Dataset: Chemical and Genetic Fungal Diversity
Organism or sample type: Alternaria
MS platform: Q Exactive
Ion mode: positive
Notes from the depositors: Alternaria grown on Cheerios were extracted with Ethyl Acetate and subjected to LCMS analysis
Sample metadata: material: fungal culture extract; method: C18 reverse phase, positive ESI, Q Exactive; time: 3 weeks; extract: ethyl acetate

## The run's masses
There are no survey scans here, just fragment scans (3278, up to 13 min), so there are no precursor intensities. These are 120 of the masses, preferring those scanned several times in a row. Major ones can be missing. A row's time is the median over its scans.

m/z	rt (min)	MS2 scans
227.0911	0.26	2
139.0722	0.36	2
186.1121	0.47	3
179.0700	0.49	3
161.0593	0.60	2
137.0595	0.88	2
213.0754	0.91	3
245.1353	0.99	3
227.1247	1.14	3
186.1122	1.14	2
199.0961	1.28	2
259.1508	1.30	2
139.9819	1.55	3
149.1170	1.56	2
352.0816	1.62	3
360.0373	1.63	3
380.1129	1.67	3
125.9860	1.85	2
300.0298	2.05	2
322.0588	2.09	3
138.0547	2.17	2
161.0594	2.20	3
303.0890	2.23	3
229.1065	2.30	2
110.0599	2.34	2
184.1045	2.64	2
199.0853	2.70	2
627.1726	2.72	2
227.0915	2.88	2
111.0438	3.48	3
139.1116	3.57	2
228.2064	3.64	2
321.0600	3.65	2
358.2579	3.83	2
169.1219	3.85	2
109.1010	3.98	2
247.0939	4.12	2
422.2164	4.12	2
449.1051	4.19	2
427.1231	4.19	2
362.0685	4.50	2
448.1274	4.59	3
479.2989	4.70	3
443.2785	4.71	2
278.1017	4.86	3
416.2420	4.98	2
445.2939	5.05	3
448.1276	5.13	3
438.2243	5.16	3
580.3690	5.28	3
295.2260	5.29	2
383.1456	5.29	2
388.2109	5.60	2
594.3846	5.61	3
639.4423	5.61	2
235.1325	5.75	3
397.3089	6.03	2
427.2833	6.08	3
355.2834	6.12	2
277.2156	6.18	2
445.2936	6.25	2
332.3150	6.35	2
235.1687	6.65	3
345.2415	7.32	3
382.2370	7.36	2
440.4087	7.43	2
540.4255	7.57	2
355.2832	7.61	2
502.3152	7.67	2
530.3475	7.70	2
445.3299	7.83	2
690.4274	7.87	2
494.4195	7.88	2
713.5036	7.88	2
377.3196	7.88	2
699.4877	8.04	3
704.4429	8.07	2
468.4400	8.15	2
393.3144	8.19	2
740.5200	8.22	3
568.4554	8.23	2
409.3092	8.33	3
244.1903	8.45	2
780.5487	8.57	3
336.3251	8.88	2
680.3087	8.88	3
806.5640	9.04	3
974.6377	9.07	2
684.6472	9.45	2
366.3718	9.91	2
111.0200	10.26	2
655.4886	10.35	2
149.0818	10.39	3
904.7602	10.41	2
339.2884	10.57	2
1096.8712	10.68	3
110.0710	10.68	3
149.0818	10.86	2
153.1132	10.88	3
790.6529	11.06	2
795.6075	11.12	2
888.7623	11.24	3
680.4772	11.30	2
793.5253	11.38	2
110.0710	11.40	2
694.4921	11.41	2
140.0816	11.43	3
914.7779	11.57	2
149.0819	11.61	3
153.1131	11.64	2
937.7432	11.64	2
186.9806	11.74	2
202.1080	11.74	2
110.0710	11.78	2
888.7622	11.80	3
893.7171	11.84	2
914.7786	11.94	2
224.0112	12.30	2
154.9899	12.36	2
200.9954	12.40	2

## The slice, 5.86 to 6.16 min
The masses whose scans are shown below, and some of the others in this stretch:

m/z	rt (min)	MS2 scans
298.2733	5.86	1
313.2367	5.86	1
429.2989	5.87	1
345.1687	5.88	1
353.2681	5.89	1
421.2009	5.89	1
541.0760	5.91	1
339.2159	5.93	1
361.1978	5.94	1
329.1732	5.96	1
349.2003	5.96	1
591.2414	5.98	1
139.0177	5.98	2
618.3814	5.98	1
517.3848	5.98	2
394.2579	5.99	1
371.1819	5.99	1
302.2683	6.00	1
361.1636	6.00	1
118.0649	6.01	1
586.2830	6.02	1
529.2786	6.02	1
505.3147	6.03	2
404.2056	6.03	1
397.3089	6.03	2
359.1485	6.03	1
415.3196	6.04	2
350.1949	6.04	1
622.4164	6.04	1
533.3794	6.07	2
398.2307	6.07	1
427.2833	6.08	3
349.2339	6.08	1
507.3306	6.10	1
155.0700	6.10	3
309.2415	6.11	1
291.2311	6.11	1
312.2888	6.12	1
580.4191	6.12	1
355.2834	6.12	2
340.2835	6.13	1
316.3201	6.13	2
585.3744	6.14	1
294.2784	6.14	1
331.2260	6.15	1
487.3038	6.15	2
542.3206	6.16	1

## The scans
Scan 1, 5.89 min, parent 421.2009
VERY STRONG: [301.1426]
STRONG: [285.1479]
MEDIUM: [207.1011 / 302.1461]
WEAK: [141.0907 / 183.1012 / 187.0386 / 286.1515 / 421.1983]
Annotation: Tentative composition C26H29O5+.
Peak assignments:
m/z 421.1983 precursor
m/z 301.1426 C18H21O4+
m/z 285.1479 C18H21O3+
m/z 207.1011 C12H15O3+
m/z 187.0386 C11H7O3+
m/z 183.1012 C10H15O3+
m/z 141.0907 C8H13O2+

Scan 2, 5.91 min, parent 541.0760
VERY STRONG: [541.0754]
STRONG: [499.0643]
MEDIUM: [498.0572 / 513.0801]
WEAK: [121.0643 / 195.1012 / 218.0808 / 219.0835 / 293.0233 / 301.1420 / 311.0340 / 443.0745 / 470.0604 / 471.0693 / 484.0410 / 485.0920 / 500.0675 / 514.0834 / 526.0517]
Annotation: C29H17O11+; most likely C29H16O11 as [M+H]+. No structure assigned.
Peak assignments:
m/z 541.0754 precursor
m/z 513.0801 C28H17O10+
m/z 499.0643 C27H15O10+
m/z 498.0572 C27H14O10+•
m/z 471.0693 C26H15O9+
m/z 443.0745 C25H15O8+

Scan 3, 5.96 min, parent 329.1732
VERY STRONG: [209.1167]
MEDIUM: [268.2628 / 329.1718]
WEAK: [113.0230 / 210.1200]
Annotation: Tentative composition C20H25O4+.
Peak assignments:
m/z 329.1718 precursor
m/z 209.1167 C12H17O3+
m/z 113.0230 C5H5O3+

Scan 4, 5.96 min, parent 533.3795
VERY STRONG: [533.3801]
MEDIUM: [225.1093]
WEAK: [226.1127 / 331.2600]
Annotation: C30H54NaO6+; most likely C30H54O6 as [M+Na]+. No structure assigned.
Peak assignments:
m/z 533.3801 precursor
m/z 331.2600 C20H36NaO2+
m/z 225.1093 C10H18NaO4+

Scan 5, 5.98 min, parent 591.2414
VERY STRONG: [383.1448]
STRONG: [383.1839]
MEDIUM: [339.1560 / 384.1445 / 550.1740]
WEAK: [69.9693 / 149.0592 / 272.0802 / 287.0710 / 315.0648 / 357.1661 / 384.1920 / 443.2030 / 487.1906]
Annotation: Tentative composition C28H40NaO12+. This ion alone may not settle the call.
Peak assignments:
m/z 443.2030 C23H32NaO7+
m/z 383.1839 C23H27O5+
m/z 383.1448 C20H24NaO6+
m/z 357.1661 C19H26NaO5+
m/z 339.1560 C19H24NaO4+
m/z 315.0648 C20H11O4+
m/z 149.0592 C9H9O2+

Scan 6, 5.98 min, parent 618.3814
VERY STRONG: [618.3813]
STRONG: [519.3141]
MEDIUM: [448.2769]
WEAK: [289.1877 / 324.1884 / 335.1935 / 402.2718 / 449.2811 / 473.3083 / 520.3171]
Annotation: C30H53N5NaO7+; most likely C30H53N5O7 as [M+Na]+. No structure assigned.
Chance of each structure for C30H53N5O7 [M+Na]+:
Isariin B, CCCCCCC1CC(=O)NCC(=O)NC(C(C)C)C(=O)NC(CC(C)C)C(=O)NC(C)C(=O)NC(C(C)C)C(=O)O1 (0.18)
CCCCC(C)C1CC(=O)NCC(=O)NC(C(C)C)C(=O)NC(CC(C)C)C(=O)NC(C)C(=O)NC(C(C)C)C(=O)O1 (0.10)
something else (0.72)
Peak assignments:
m/z 618.3813 precursor
m/z 519.3141 C25H44N4NaO6+
m/z 473.3083 C24H42N4NaO4+
m/z 335.1935 C16H28N2NaO4+
m/z 324.1884 C14H27N3NaO4+
m/z 289.1877 C15H26N2NaO2+

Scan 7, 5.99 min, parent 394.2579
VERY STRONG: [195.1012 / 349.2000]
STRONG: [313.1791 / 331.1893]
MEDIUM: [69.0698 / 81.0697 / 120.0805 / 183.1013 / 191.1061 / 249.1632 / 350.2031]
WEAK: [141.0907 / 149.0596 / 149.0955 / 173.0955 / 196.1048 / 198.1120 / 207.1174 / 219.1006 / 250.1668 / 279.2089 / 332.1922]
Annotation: Tentative composition C22H36NO5+.
Peak assignments:
m/z 349.2000 C20H29O5+
m/z 331.1893 C20H27O4+
m/z 313.1791 C20H25O3+
m/z 249.1632 C19H21+
m/z 219.1006 C13H15O3+
m/z 198.1120 C10H16NO3+
m/z 195.1012 C11H15O3+
m/z 191.1061 C12H15O2+
m/z 183.1013 C10H15O3+
m/z 173.0955 C12H13O+
m/z 149.0955 C10H13O+
m/z 149.0596 C9H9O2+
m/z 141.0907 C8H13O2+
m/z 81.0697 C6H9+
m/z 69.0698 C5H9+

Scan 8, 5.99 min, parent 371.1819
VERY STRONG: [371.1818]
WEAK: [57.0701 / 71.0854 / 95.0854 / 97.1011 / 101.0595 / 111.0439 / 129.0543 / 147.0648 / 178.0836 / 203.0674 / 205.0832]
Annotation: C20H28NaO5+; most likely C20H28O5 as [M+Na]+. No structure assigned. A better scan would help confirm this.
Peak assignments:
m/z 371.1818 precursor
m/z 205.0832 C10H14NaO3+
m/z 203.0674 C10H12NaO3+
m/z 147.0648 C6H11O4+
m/z 129.0543 C6H9O3+
m/z 111.0439 C6H7O2+
m/z 101.0595 C5H9O2+
m/z 97.1011 C7H13+
m/z 95.0854 C7H11+
m/z 71.0854 C5H11+
m/z 57.0701 C4H9+

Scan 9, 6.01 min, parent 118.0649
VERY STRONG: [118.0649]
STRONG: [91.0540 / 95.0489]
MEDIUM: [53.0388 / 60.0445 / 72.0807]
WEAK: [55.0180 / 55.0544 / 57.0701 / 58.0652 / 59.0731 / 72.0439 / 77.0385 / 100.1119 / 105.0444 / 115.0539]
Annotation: Tentative composition C8H8N+.

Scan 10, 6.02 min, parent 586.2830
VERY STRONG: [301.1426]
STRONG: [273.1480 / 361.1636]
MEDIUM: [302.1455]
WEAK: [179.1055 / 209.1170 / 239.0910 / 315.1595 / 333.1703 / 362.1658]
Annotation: C28H44NO12+; most likely C28H40O12 as [M+NH4]+. No structure assigned.
Peak assignments:
m/z 361.1636 C20H25O6+
m/z 315.1595 C19H23O4+
m/z 301.1426 C18H21O4+
m/z 273.1480 C17H21O3+
m/z 239.0910 C12H15O5+
m/z 209.1170 C12H17O3+
m/z 179.1055 C11H15O2+

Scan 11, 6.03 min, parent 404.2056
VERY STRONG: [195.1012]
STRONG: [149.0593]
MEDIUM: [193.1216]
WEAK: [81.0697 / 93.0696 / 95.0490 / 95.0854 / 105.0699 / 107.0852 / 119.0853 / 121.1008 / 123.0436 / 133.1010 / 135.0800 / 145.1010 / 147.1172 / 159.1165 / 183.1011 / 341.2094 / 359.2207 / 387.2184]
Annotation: Tentative composition C22H30NO6+. A better scan would help confirm this.
Peak assignments:
m/z 195.1012 C11H15O3+
m/z 193.1216 C12H17O2+
m/z 183.1011 C10H15O3+
m/z 159.1165 C12H15+
m/z 149.0593 C9H9O2+
m/z 147.1172 C11H15+
m/z 145.1010 C11H13+
m/z 135.0800 C9H11O+
m/z 133.1010 C10H13+
m/z 123.0436 C7H7O2+
m/z 121.1008 C9H13+
m/z 119.0853 C9H11+
m/z 107.0852 C8H11+
m/z 105.0699 C8H9+
m/z 95.0854 C7H11+
m/z 95.0490 C6H7O+
m/z 93.0696 C7H9+
m/z 81.0697 C6H9+

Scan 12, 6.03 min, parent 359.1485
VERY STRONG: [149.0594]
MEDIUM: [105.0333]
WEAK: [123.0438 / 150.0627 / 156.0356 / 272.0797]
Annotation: [M+H]+ of C20H22O6; best candidate, uncertain: Triethylene glycol dibenzoate, O=C(OCCOCCOCCOC(=O)c1ccccc1)c1ccccc1.
Chance of each structure for C20H22O6 [M+H]+:
Triethylene glycol dibenzoate, O=C(OCCOCCOCCOC(=O)c1ccccc1)c1ccccc1 (0.58)
something else (0.42)
Peak assignments:
m/z 149.0594 C9H9O2+
m/z 123.0438 C7H7O2+
m/z 105.0333 C7H5O+

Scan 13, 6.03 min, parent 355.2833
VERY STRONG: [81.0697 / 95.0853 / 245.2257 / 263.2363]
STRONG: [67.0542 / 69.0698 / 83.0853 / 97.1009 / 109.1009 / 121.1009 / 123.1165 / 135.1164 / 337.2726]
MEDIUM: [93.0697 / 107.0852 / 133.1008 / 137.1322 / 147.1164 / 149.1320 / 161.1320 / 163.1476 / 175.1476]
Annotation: C21H39O4+; most likely C21H38O4 as [M+H]+. No structure assigned.
Peak assignments:
m/z 337.2726 C21H37O3+
m/z 263.2363 C18H31O+
m/z 245.2257 C18H29+
m/z 175.1476 C13H19+
m/z 163.1476 C12H19+
m/z 161.1320 C12H17+
m/z 149.1320 C11H17+
m/z 147.1164 C11H15+
m/z 137.1322 C10H17+
m/z 135.1164 C10H15+
m/z 133.1008 C10H13+
m/z 123.1165 C9H15+
m/z 121.1009 C9H13+
m/z 109.1009 C8H13+
m/z 107.0852 C8H11+
m/z 97.1009 C7H13+
m/z 95.0853 C7H11+
m/z 93.0697 C7H9+
m/z 83.0853 C6H11+
m/z 81.0697 C6H9+
m/z 69.0698 C5H9+
m/z 67.0542 C5H7+

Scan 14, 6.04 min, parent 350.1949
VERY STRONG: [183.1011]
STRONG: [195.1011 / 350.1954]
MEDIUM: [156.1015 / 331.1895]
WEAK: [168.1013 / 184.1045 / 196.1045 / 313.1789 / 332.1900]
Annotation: Tentative composition C19H28NO5+.
Peak assignments:
m/z 350.1954 precursor
m/z 195.1011 C11H15O3+
m/z 183.1011 C10H15O3+
m/z 168.1013 C9H14NO2+
m/z 156.1015 C8H14NO2+

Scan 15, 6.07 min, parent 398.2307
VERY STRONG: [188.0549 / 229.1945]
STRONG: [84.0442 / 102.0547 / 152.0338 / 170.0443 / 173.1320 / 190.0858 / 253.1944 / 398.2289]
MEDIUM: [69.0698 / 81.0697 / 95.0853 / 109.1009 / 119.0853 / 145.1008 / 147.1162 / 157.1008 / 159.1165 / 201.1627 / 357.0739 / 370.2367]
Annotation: Losses from the precursor: CO to 370.2367. Low-mass fragments fit 173.1320 C13H17+, 159.1165 C12H15+, 157.1008 C12H13+, 147.1162 C11H15+, 145.1008 C11H13+, 119.0853 C9H11+, 109.1009 C8H13+, 102.0547 C4H8NO2+, 95.0853 C7H11+, 84.0442 C4H6NO+, 81.0697 C6H9+, 69.0698 C5H9+. Possible markers: 84.0442 (glutamate or glutamine fragment). Formula: undetermined. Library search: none.

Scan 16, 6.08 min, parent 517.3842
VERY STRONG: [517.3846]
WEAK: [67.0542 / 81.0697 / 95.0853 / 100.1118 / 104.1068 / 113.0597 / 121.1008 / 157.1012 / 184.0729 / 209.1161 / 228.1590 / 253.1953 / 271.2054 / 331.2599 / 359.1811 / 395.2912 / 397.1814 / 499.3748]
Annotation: Losses from the precursor: H2O to 499.3748. Low-mass fragments fit 157.1012 C12H13+, 121.1008 C9H13+, 113.0597 C6H9O2+, 104.1068 C5H14NO+, 100.1118 C6H14N+, 95.0853 C7H11+, 81.0697 C6H9+, 67.0542 C5H7+. Possible markers: 104.1068 (choline). Formula: undetermined. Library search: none.

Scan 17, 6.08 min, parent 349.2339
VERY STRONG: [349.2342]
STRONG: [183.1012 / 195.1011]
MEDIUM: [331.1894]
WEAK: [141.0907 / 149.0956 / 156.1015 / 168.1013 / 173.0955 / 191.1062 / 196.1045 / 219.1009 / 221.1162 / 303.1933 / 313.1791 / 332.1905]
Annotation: Tentative composition C19H34NaO4+.
Peak assignments:
m/z 349.2342 precursor
m/z 303.1933 C17H28NaO3+
m/z 195.1011 C11H15O3+
m/z 191.1062 C12H15O2+
m/z 183.1012 C10H15O3+
m/z 173.0955 C12H13O+
m/z 149.0956 C10H13O+
m/z 141.0907 C8H13O2+

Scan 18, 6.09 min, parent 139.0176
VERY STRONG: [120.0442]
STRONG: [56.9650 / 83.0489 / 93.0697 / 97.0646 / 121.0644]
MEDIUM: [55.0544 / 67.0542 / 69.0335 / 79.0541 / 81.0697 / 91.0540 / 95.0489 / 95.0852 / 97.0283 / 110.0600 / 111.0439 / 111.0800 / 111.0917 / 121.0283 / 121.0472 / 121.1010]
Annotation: Likely calcium adduct ion: CaC4H7N2O+. A better scan would help confirm this.

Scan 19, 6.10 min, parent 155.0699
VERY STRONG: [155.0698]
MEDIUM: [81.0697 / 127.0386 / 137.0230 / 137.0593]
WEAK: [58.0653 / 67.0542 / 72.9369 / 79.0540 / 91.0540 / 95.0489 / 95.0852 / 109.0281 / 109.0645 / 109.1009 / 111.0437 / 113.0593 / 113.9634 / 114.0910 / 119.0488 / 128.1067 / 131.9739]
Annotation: C8H11O3+; most likely C8H10O3 as [M+H]+. No structure assigned.
Peak assignments:
m/z 155.0698 precursor
m/z 137.0593 C8H9O2+
m/z 127.0386 C6H7O3+
m/z 119.0488 C8H7O+
m/z 113.0593 C6H9O2+
m/z 111.0437 C6H7O2+
m/z 109.0645 C7H9O+
m/z 109.0281 C6H5O2+
m/z 95.0489 C6H7O+
m/z 91.0540 C7H7+
m/z 81.0697 C6H9+
m/z 79.0540 C6H7+
m/z 67.0542 C5H7+

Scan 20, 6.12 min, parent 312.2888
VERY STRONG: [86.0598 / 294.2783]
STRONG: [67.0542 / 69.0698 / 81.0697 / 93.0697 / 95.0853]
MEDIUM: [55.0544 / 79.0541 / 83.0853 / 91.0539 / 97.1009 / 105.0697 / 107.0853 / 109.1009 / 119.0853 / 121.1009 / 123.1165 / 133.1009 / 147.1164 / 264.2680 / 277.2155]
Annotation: Tentatively the lipid SPB 19:2;O2 (C19H37NO2, [M+H]+).
Peak assignments:
m/z 294.2783 C19H36NO+
m/z 264.2680 C18H34N+
m/z 147.1164 C11H15+
m/z 133.1009 C10H13+
m/z 123.1165 C9H15+
m/z 121.1009 C9H13+
m/z 119.0853 C9H11+
m/z 109.1009 C8H13+
m/z 107.0853 C8H11+
m/z 105.0697 C8H9+
m/z 97.1009 C7H13+
m/z 95.0853 C7H11+
m/z 93.0697 C7H9+
m/z 91.0539 C7H7+
m/z 86.0598 C4H8NO+
m/z 83.0853 C6H11+
m/z 81.0697 C6H9+
m/z 79.0541 C6H7+
m/z 69.0698 C5H9+
m/z 67.0542 C5H7+
m/z 55.0544 C4H7+

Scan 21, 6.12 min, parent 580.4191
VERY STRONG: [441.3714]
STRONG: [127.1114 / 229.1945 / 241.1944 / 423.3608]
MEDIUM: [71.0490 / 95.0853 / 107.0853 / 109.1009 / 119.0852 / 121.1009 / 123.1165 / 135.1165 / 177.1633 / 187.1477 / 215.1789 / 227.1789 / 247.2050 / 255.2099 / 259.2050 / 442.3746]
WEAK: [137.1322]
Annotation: Tentative composition C33H58NO7+.
Peak assignments:
m/z 441.3714 C30H49O2+
m/z 423.3608 C30H47O+
m/z 259.2050 C18H27O+
m/z 255.2099 C19H27+
m/z 247.2050 C17H27O+
m/z 241.1944 C18H25+
m/z 229.1945 C17H25+
m/z 227.1789 C17H23+
m/z 215.1789 C16H23+
m/z 187.1477 C14H19+
m/z 177.1633 C13H21+
m/z 137.1322 C10H17+
m/z 135.1165 C10H15+
m/z 127.1114 C8H15O+
m/z 123.1165 C9H15+
m/z 121.1009 C9H13+
m/z 119.0852 C9H11+
m/z 109.1009 C8H13+
m/z 107.0853 C8H11+
m/z 95.0853 C7H11+
m/z 71.0490 C4H7O+

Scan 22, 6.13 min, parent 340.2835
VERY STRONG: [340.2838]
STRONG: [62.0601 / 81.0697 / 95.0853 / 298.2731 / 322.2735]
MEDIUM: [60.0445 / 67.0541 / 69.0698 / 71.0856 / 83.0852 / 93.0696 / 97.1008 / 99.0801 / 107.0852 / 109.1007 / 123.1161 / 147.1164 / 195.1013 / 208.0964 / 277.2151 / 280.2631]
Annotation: Tentatively the lipid NAE 18:2;O (C20H37NO3, [M+H]+).
Peak assignments:
m/z 340.2838 precursor
m/z 322.2735 C20H36NO2+
m/z 298.2731 C18H36NO2+
m/z 280.2631 C18H34NO+
m/z 277.2151 C18H29O2+
m/z 147.1164 C11H15+
m/z 123.1161 C9H15+
m/z 109.1007 C8H13+
m/z 107.0852 C8H11+
m/z 99.0801 C6H11O+
m/z 97.1008 C7H13+
m/z 95.0853 C7H11+
m/z 93.0696 C7H9+
m/z 83.0852 C6H11+
m/z 81.0697 C6H9+
m/z 71.0856 C5H11+
m/z 69.0698 C5H9+
m/z 67.0541 C5H7+
m/z 62.0601 C2H8NO+
m/z 60.0445 C2H6NO+

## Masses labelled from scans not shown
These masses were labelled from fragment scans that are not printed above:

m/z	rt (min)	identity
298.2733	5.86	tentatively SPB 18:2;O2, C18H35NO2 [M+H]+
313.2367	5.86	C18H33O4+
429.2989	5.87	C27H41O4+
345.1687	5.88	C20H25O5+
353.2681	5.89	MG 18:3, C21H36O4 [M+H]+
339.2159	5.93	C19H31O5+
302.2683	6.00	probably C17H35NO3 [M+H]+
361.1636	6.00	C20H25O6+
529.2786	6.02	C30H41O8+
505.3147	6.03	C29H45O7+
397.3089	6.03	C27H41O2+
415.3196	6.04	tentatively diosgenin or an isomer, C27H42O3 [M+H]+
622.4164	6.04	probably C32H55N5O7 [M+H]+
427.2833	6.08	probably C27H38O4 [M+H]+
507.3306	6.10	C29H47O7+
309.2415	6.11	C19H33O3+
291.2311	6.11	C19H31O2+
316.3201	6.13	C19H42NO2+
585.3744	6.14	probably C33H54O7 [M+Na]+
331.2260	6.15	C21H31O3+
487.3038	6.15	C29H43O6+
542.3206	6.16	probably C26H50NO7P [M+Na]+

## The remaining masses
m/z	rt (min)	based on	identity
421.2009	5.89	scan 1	tentatively C26H29O5+
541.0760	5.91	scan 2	probably C29H16O11 [M+H]+
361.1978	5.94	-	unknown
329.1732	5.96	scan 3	tentatively C20H25O4+
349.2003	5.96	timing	probably [M+H]+ of the molecule that gives 371.1819 (C20H28O5)
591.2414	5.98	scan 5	tentatively C28H40NaO12+
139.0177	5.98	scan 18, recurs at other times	probably a calcium adduct ion (perhaps background, or a peak's tail)
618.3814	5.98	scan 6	probably C30H53N5O7 [M+Na]+
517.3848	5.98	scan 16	unknown
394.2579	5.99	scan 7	tentatively C22H36NO5+
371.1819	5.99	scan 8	probably C20H28O5 [M+Na]+
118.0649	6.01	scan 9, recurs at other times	tentatively C8H8N+ (perhaps background, or a peak's tail)
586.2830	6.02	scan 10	probably C28H40O12 [M+NH4]+
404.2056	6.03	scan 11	tentatively C22H30NO6+
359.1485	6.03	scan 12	tentatively Triethylene glycol dibenzoate, C20H22O6 [M+H]+, usually a lab contaminant
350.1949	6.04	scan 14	tentatively C19H28NO5+
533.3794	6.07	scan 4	probably C30H54O6 [M+Na]+
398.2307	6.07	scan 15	unknown
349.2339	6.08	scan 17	tentatively C19H34NaO4+
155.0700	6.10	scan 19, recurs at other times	probably C8H10O3 [M+H]+ (perhaps background, or a peak's tail)
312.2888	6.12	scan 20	tentatively SPB 19:2;O2, C19H37NO2 [M+H]+
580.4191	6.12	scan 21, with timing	probably [M+NH4]+ of the molecule that gives 585.3744 (C33H54O7)
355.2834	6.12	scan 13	probably C21H38O4 [M+H]+
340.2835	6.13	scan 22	tentatively NAE 18:2;O, C20H37NO3 [M+H]+
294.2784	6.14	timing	probably [M+H-H2O]+ of the molecule that gives 312.2888 (tentatively SPB 19:2;O2)

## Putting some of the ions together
- At 5.99 min, 2 masses probably come from one molecule, C20H28O5: 371.1819 [M+Na]+ and 349.2003 [M+H]+.
- At 6.12 min, 2 masses probably come from one molecule, tentatively SPB 19:2;O2 (C19H37NO2): 312.2888 [M+H]+ and 294.2784 [M+H-H2O]+.
- At 6.14 min, 2 masses probably come from one molecule, C33H54O7: 585.3744 [M+Na]+ and 580.4191 [M+NH4]+.